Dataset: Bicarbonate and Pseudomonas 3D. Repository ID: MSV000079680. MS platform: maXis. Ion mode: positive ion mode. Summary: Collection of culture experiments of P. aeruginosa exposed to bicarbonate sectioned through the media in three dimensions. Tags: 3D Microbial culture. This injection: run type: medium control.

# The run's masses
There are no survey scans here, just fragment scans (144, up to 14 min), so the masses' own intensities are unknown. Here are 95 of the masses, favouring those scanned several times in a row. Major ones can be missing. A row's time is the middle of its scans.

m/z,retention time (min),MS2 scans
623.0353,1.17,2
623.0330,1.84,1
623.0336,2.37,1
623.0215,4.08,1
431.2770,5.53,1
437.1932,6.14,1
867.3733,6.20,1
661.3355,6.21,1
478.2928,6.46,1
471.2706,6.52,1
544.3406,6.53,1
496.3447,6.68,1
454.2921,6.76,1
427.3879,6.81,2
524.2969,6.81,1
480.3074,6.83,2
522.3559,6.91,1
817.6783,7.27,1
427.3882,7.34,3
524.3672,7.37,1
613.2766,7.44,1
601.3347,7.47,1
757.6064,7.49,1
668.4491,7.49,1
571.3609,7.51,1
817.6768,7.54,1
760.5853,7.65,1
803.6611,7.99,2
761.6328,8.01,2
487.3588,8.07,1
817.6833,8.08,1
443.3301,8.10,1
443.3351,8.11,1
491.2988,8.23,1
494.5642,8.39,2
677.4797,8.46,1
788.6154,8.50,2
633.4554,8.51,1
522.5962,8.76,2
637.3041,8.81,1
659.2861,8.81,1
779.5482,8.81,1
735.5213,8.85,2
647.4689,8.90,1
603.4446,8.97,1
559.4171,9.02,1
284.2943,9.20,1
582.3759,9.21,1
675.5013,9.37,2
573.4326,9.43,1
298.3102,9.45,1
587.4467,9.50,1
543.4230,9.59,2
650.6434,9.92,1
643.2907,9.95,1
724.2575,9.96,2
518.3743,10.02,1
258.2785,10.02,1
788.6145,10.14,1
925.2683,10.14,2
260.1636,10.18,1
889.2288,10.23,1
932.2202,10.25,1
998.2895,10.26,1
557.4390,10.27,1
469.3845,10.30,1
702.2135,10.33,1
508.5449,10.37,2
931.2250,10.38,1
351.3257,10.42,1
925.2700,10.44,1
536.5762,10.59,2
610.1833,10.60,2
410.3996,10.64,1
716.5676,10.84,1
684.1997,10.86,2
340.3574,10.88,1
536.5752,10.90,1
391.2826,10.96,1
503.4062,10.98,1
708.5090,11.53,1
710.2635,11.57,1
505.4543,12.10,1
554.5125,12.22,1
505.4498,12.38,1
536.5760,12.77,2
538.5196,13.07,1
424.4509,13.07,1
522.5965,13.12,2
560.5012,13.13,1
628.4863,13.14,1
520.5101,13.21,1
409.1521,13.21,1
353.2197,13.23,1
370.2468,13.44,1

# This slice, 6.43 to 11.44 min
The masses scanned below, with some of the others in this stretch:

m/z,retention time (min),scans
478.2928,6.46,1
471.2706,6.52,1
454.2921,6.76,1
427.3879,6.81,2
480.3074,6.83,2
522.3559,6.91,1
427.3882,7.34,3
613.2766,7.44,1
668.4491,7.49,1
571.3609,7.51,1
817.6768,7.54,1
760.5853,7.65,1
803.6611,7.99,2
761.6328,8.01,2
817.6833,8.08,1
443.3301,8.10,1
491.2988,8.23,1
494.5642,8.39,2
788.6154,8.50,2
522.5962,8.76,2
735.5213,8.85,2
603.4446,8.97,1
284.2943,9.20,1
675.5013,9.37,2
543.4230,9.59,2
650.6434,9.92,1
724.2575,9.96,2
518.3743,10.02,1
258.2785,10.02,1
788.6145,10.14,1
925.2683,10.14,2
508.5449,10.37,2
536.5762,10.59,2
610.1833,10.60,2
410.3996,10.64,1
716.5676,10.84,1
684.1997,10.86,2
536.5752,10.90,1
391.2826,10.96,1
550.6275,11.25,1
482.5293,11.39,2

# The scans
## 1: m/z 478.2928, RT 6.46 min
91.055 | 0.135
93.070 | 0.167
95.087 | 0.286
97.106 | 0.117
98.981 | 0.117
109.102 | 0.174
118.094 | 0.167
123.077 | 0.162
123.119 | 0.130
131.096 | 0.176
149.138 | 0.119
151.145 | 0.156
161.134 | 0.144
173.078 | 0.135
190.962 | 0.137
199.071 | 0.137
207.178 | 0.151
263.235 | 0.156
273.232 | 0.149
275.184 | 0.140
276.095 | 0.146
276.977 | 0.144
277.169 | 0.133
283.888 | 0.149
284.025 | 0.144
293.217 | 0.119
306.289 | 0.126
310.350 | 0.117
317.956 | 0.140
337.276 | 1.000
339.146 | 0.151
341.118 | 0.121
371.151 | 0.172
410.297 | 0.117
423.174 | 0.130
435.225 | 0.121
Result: lysophosphatidylethanolamine; LPE 18:2; C23H44NO7P; [M+H]+.
Fragment ions:
- 263.235 = C18H31O+
- 109.102 = C8H13+
- 93.070 = C7H9+
- 91.055 = C7H7+

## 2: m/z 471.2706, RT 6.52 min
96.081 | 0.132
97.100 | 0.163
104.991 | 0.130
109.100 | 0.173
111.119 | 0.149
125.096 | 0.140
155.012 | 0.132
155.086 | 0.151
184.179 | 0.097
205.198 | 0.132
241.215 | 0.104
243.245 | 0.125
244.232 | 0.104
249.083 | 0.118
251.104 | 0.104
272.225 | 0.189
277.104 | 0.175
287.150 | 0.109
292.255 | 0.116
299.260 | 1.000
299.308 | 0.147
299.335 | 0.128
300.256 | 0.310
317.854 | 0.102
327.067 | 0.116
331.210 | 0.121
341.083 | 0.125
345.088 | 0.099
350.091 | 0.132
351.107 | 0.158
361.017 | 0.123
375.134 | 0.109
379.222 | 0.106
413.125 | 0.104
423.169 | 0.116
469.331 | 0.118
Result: A weak lead: LPG 15:0, C21H43O9P, [M+H]+. (p = 0.58).
Fragment ions:
- 379.222 = C18H36O6P+
- 331.210 = C17H31O6+
- 299.260 = C18H35O3+
- 277.104 = C8H22O8P+
- 251.104 = C10H20O5P+
- 241.215 = C15H29O2+
- 155.086 = C12H11+
- 125.096 = C8H13O+
- 109.100 = C8H13+
- 97.100 = C7H13+

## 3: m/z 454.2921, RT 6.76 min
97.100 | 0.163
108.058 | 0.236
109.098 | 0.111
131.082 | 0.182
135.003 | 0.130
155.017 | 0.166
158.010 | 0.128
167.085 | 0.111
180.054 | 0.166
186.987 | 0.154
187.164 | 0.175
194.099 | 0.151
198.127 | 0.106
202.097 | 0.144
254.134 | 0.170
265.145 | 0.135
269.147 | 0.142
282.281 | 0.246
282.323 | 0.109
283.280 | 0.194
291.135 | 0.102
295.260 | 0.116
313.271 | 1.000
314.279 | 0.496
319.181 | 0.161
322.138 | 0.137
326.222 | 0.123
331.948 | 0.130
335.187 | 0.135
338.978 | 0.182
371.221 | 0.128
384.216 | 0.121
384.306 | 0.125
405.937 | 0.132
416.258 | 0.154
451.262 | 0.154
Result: Fragments are those of a lysophosphatidylethanolamine. Mass fits LPE 16:0, C21H44NO7P, as [M+H]+.
Fragment ions:
- 384.216 = C16H35NO7P+
- 313.271 = C19H37O3+
- 198.127 = C14H16N+
- 167.085 = C13H11+
- 97.100 = C7H13+

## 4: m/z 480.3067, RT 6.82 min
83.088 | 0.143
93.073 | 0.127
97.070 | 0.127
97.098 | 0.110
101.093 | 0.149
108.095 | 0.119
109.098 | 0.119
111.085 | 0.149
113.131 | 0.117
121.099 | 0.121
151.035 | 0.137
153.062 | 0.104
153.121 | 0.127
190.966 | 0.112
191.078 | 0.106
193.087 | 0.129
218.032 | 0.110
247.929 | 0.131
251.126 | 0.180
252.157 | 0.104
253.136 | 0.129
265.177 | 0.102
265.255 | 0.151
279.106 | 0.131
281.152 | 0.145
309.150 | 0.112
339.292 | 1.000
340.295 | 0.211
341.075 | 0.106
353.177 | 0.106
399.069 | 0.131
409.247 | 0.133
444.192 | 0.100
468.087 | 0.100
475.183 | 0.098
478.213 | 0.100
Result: Lipid: LPE 18:1 (C23H46NO7P, [M+H]+).
Fragment ions:
- 409.247 = C23H38O4P+
- 281.152 = C12H26O5P+
- 251.126 = C14H19O4+
- 218.032 = C8H11O5P+•
- 193.087 = C11H13O3+
- 113.131 = C8H17+

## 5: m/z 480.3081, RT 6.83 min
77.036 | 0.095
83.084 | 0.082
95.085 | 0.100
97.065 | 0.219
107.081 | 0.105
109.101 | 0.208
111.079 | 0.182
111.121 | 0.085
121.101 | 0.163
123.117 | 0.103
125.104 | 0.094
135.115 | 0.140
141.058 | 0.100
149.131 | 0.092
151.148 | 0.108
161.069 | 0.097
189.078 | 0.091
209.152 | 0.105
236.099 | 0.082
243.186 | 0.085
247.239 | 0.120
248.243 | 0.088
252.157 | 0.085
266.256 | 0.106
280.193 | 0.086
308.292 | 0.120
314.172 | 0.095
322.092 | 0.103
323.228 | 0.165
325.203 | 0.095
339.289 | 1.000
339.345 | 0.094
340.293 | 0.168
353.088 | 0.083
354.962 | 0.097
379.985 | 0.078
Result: Level 3: LPE 18:1 | C23H46NO7P | [M+H]+. Double-bond position and branching are not determined.
Fragment ions:
- 339.289 = C21H39O3+
- 314.172 = C12H29NO6P+
- 308.292 = C20H38NO+
- 209.152 = C13H21O2+
- 151.148 = C11H19+
- 149.131 = C11H17+
- 141.058 = C10H7N+•
- 123.117 = C9H15+
- 121.101 = C9H13+
- 111.079 = C7H11O+
- 109.101 = C8H13+
- 97.065 = C6H9O+
- 95.085 = C7H11+
- 83.084 = C6H11+

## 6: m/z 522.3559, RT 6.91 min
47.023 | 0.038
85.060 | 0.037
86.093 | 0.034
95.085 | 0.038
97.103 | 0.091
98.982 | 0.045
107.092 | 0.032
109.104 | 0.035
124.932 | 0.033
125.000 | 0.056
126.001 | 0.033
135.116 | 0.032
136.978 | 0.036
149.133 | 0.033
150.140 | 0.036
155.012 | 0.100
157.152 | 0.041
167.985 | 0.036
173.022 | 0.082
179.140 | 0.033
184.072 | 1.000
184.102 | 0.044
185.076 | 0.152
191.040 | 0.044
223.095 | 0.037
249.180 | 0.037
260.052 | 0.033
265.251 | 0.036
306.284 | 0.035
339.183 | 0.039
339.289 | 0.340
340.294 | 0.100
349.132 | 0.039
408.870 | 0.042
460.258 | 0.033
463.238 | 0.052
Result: Composition C26H53NO7P+; not identified further. (p = 0.99). Class: Glycerophospholipids.
Fragment ions:
- 339.289 = C21H39O3+
- 184.072 = C5H15NO4P+
- 125.000 = C2H6O4P+

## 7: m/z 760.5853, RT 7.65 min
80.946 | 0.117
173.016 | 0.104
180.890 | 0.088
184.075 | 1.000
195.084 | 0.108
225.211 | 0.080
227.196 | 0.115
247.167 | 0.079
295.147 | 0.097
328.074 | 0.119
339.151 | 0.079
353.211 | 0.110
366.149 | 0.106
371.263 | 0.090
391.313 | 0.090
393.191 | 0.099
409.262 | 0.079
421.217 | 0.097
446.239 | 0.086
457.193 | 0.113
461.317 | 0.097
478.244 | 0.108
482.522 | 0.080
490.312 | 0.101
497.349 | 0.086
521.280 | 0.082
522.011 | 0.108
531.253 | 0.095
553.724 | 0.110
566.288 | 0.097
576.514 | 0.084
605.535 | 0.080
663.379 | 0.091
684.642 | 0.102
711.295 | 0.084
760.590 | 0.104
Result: Fragments are those of a phosphatidylcholine. Mass fits PC 34:1, C42H82NO8P, as [M+H]+. Only the total of carbons and double bonds is known.
Fragment ions:
- 760.590 = C42H83NO8P+ precursor
- 353.211 = C23H29O3+
- 184.075 = C12H10NO+

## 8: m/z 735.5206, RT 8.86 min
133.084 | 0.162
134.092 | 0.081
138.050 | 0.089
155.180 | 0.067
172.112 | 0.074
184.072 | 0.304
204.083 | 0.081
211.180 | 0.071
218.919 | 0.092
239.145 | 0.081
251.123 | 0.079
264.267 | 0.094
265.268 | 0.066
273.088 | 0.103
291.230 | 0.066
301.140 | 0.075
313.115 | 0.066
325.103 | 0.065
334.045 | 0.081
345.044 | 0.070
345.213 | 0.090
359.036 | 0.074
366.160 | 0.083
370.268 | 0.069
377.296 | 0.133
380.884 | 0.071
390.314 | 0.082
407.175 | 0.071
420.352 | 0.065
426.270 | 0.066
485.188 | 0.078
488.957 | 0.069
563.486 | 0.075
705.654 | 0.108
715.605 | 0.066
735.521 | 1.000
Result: By mass alone: 172.112 C12H14N+, 155.180 C11H23+.

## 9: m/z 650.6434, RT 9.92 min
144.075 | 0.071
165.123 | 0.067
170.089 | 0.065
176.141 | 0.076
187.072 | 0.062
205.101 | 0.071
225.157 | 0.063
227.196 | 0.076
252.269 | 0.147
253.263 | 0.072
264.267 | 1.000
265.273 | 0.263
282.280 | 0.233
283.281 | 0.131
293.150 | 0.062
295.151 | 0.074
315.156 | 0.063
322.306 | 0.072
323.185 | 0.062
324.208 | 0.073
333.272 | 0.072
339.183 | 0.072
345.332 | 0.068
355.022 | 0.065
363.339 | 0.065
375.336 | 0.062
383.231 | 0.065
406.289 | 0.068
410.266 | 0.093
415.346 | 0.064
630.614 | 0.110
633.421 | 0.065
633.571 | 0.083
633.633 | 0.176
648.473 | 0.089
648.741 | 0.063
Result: The fragments point to ceramide: Cer 18:1;O2/24:0, C42H83NO3, [M+H]+.
Fragment ions:
- 282.280 = C18H36NO+
- 264.267 = C18H34N+
- 252.269 = C17H34N+

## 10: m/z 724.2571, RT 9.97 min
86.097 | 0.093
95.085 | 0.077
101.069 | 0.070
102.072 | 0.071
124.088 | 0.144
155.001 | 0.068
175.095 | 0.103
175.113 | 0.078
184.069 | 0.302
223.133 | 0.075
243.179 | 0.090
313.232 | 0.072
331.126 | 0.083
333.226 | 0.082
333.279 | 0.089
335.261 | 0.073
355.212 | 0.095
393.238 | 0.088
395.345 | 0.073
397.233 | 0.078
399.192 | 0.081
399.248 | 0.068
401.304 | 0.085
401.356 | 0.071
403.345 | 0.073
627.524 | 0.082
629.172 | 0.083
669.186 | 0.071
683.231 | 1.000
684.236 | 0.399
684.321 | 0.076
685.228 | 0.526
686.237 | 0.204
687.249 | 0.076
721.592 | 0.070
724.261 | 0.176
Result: By mass alone: 95.085 C7H11+, 86.097 C5H12N+.

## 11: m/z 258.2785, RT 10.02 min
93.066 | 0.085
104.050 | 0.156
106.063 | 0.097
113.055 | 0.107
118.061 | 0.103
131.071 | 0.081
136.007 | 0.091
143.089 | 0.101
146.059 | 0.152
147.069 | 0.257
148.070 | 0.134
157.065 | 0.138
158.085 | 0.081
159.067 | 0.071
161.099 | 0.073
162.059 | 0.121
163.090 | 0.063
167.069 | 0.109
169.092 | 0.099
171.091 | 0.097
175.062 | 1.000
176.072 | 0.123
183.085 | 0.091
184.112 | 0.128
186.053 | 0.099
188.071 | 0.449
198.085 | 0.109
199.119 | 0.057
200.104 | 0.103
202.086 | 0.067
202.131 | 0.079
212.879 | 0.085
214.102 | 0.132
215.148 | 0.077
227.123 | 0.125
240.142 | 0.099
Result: Unknown.

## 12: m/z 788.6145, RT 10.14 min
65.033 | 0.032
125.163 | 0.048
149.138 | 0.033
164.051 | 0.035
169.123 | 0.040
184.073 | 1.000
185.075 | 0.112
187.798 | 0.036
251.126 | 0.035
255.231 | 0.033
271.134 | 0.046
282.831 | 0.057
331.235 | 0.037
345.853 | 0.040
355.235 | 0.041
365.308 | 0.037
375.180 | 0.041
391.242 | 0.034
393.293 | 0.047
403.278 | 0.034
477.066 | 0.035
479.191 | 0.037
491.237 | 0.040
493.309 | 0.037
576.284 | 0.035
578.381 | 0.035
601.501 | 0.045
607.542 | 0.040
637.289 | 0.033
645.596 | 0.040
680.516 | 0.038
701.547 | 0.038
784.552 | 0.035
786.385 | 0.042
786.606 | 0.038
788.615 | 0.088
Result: PC 36:1, C44H86NO8P, [M+H]+; phosphatidylcholine by its class-specific fragments. Only the total of carbons and double bonds is known.
Fragment ions:
- 788.615 = C44H87NO8P+ precursor
- 645.596 = C39H82O4P+
- 271.134 = C17H19O3+
- 184.073 = C5H15NO4P+

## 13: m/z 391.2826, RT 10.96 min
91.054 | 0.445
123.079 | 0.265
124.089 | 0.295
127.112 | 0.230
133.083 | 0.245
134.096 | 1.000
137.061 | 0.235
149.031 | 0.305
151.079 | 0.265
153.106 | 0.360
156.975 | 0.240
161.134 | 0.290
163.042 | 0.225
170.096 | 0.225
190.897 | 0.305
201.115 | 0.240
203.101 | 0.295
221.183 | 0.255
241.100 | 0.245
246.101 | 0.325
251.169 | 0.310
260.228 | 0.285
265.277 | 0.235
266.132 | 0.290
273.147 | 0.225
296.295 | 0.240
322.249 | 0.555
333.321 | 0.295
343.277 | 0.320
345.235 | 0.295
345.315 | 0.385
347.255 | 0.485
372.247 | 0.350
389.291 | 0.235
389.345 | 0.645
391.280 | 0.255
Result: Ion formula probably C24H39O4+. This scan alone may not settle the call. Some main peaks are unassigned, so the spectrum may be mixed.

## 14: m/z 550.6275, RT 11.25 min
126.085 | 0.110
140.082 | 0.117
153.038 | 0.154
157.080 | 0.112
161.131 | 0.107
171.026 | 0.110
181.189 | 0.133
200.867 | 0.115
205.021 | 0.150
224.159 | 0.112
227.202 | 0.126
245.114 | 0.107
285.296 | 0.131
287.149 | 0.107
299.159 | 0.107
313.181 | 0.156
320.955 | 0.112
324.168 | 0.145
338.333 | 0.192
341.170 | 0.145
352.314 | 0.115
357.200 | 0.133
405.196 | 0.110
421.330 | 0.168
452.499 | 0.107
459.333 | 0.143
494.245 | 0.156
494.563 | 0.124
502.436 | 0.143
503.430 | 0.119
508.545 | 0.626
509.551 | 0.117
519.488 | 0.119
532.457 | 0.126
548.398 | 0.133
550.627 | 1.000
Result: Ion formula probably C38H80N+. This scan alone may not settle the call. Some main peaks are unassigned, so the spectrum may be mixed.

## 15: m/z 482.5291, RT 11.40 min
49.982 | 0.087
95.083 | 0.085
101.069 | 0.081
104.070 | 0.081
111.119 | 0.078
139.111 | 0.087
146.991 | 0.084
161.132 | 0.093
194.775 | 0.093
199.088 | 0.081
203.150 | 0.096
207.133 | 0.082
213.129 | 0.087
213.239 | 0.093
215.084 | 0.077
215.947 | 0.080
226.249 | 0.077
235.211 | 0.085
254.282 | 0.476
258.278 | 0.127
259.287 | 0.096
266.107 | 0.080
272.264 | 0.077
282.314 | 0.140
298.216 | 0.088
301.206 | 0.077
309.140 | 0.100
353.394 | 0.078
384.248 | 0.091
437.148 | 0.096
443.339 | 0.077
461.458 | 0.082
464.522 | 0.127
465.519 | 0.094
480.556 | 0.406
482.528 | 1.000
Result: Composition C32H68NO+; not identified further. This scan alone may not settle the call.

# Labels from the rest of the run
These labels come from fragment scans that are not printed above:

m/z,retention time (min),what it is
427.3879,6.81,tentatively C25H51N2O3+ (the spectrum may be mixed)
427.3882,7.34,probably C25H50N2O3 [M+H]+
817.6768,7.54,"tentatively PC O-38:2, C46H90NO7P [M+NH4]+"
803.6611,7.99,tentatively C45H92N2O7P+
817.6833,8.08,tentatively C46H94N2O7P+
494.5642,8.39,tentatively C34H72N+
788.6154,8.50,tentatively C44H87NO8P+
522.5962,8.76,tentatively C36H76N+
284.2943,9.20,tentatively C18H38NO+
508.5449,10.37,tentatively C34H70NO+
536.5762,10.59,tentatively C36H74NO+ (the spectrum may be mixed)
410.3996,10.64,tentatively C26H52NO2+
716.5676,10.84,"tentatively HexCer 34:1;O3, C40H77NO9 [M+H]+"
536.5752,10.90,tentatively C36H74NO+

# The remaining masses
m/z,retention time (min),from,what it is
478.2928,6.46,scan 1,"LPE 18:2, C23H44NO7P [M+H]+"
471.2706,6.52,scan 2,"tentatively LPG 15:0, C21H43O9P [M+H]+"
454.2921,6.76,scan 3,"LPE 16:0, C21H44NO7P [M+H]+"
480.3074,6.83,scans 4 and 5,"LPE 18:1, C23H46NO7P [M+H]+"
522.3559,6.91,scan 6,C26H53NO7P+
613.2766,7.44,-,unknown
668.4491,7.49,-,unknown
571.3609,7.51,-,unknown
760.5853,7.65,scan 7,"PC 34:1, C42H82NO8P [M+H]+"
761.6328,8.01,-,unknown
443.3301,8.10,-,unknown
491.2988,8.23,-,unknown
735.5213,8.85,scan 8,unknown
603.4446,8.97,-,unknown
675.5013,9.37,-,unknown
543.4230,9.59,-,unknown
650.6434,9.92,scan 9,"Cer 18:1;O2/24:0, C42H83NO3 [M+H]+"
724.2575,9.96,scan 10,unknown
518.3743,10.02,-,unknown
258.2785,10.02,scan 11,unknown
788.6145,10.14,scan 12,"PC 36:1, C44H86NO8P [M+H]+"
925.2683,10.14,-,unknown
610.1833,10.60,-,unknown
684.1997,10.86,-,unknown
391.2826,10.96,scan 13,tentatively C24H39O4+ (the spectrum may be mixed)
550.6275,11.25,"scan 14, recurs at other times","tentatively C38H80N+ (the spectrum may be mixed) (perhaps background, or a peak's tail)"
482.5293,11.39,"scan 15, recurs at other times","probably C32H68NO+ (perhaps background, or a peak's tail)"